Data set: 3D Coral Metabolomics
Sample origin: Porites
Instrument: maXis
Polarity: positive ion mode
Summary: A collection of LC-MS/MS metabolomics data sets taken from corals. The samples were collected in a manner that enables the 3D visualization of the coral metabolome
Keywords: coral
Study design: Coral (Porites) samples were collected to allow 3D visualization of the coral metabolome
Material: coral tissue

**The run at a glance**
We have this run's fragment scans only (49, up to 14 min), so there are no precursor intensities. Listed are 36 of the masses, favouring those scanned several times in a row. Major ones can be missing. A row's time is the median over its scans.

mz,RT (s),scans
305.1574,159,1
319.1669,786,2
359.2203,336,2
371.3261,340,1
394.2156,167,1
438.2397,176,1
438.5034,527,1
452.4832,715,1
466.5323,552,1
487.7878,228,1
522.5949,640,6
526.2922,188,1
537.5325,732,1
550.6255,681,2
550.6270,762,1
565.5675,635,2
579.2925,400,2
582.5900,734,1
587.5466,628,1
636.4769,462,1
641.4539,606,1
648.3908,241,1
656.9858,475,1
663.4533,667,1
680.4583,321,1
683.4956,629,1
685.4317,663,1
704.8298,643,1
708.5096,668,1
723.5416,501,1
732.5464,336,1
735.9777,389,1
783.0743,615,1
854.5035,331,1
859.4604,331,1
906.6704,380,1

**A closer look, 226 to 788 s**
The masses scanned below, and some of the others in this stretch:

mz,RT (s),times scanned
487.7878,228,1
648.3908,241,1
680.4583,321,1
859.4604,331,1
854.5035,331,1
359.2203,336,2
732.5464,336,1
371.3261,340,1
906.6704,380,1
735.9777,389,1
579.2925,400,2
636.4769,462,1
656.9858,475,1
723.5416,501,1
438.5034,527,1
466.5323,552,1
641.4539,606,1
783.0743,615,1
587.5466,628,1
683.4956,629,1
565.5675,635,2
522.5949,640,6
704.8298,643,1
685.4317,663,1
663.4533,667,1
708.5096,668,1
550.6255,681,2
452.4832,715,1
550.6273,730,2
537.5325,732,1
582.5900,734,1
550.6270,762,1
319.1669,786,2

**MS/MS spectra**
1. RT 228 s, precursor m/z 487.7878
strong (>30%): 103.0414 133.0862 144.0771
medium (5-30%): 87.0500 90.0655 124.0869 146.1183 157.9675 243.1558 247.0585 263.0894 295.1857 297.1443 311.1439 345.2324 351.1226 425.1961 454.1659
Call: Small ions: 146.1183 C7H16NO2+.

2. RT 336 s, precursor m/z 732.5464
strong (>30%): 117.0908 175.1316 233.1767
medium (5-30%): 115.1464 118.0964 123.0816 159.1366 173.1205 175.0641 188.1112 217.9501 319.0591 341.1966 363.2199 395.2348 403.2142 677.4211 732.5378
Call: Ion formula probably C36H78NO13+.
Annotated peaks: 117.0908 C6H13O2+; 123.0816 C8H11O+; 159.1366 C9H19O2+; 175.1316 C9H19O3+; 341.1966 C18H29O6+; 403.2142 C16H35O11+

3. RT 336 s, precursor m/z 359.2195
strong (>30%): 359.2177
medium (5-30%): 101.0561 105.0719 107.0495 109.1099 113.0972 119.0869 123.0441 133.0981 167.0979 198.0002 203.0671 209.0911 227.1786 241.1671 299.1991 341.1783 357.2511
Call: Ion formula probably C20H32NaO4+.

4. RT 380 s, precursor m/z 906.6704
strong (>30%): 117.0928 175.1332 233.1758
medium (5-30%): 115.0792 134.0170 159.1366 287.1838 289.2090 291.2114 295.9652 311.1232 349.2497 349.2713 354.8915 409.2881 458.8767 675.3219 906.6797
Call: Ion formula probably C45H96NO16+.

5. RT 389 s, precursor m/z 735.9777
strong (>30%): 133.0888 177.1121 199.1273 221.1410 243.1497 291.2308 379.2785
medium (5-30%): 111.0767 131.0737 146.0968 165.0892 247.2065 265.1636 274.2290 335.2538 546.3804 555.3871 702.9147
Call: Small ions: 146.0968 C10H12N+.

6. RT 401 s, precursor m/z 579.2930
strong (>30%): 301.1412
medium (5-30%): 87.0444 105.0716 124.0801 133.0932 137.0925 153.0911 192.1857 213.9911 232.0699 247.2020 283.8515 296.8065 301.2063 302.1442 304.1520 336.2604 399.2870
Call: Ion formula probably C32H44NaO8+.
Annotated peaks: 87.0444 C4H7O2+; 137.0925 C7H14NaO+; 153.0911 C9H13O2+; 247.2020 C15H28NaO+

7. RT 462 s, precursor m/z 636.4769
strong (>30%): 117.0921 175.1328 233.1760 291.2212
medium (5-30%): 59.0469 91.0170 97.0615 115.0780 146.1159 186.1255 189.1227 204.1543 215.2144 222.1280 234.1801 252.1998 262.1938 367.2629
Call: Small ions: 117.0921 C6H13O2+.

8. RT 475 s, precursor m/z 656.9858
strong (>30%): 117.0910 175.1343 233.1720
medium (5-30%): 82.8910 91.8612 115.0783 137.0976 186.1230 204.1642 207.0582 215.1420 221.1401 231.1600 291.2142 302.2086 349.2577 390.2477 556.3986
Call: No annotation.

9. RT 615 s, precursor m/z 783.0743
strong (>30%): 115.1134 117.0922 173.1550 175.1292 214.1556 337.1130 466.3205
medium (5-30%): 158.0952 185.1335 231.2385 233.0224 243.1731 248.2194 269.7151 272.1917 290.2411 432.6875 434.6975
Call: Small ions: 173.1550 C10H21O2+, 117.0922 C6H13O2+.

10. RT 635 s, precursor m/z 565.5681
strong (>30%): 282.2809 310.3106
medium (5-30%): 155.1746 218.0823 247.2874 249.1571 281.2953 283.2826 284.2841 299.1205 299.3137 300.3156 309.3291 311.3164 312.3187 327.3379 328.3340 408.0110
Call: Ion formula probably C36H73N2O2+.
Annotated peaks: 281.2953 C18H37N2+; 282.2809 C18H36NO+; 310.3106 C20H40NO+; 327.3379 C20H43N2O+
Structure candidates for C36H72N2O2 [M+H]+, most likely first: N-[2-(hexadecanoylamino)ethyl]octadecanamide, CCCCCCCCCCCCCCCCCC(=O)NCCNC(=O)CCCCCCCCCCCCCCC: 0.20; N-[4-(hexadecanoylamino)butyl]hexadecanamide, CCCCCCCCCCCCCCCC(=O)NCCCCNC(=O)CCCCCCCCCCCCCCC: 0.05; not listed: 0.75

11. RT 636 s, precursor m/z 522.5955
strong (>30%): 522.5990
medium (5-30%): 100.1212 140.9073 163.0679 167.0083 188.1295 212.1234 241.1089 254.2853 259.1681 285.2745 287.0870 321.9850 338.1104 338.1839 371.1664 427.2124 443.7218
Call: Ion formula probably C36H76N+.

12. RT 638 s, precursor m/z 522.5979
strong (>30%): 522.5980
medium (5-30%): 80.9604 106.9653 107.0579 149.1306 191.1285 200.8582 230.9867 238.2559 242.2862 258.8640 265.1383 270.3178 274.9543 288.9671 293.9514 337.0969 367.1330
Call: Ion formula probably C36H76N+.

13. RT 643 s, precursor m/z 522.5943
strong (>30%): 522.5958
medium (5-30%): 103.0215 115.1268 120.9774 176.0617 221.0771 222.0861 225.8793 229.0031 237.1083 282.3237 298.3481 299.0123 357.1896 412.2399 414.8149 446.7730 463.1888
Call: Ion formula probably C36H76N+. This scan alone may not settle the call. Much of the strong signal is not assigned to this ion.

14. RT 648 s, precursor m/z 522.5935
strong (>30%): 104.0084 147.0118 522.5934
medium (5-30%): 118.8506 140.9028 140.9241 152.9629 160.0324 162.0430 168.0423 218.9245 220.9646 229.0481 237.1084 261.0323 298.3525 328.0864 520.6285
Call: Ion formula probably C36H76N+. This scan alone may not settle the call. Much of the strong signal is not assigned to this ion.

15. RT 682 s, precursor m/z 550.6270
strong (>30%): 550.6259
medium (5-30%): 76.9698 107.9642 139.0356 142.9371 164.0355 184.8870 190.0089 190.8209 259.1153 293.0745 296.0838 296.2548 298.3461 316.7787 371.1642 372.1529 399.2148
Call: Ion formula probably C38H80N+. Much of the strong signal is not assigned to this ion.

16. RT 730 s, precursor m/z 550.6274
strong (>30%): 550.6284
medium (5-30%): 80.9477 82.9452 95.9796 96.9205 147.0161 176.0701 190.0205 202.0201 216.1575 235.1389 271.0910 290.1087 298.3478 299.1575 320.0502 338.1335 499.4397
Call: Ion formula probably C38H80N+. Much of the strong signal is not assigned to this ion.

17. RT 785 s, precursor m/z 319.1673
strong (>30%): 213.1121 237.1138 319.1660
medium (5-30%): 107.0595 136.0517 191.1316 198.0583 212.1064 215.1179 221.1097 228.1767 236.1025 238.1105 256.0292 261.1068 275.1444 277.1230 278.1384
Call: Ranked ion formulas (unconfirmed): C17H23N2O4+, score 0.15.

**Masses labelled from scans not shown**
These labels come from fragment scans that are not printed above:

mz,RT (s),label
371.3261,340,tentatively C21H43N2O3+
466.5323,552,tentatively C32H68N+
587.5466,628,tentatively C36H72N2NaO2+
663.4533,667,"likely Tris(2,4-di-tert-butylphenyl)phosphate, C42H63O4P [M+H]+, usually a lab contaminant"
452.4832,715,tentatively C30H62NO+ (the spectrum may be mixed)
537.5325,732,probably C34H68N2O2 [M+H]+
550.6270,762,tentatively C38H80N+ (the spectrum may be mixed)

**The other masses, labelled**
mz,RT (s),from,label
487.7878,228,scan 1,unknown
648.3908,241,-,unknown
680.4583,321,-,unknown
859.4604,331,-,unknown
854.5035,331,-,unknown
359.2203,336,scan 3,tentatively C20H32NaO4+
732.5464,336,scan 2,tentatively C36H78NO13+
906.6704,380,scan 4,tentatively C45H96NO16+
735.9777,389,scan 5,unknown
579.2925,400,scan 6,tentatively C32H44NaO8+
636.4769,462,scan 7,unknown
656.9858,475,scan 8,unknown
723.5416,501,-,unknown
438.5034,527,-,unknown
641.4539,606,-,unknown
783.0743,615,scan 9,unknown
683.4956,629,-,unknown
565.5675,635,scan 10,tentatively C36H73N2O2+
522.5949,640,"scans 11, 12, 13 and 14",tentatively C36H76N+
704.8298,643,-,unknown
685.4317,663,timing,"probably [M+Na]+ of the molecule that gives 663.4533 (likely Tris(2,4-di-tert-butylphenyl)phosphate), usually a lab contaminant"
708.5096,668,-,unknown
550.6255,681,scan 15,tentatively C38H80N+ (the spectrum may be mixed)
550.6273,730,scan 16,tentatively C38H80N+ (the spectrum may be mixed)
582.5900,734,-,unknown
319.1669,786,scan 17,unknown

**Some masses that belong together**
- At 667 s, 2 masses probably come from one molecule, likely Tris(2,4-di-tert-butylphenyl)phosphate (C42H63O4P), usually a lab contaminant: 663.4533 [M+H]+ and 685.4317 [M+Na]+.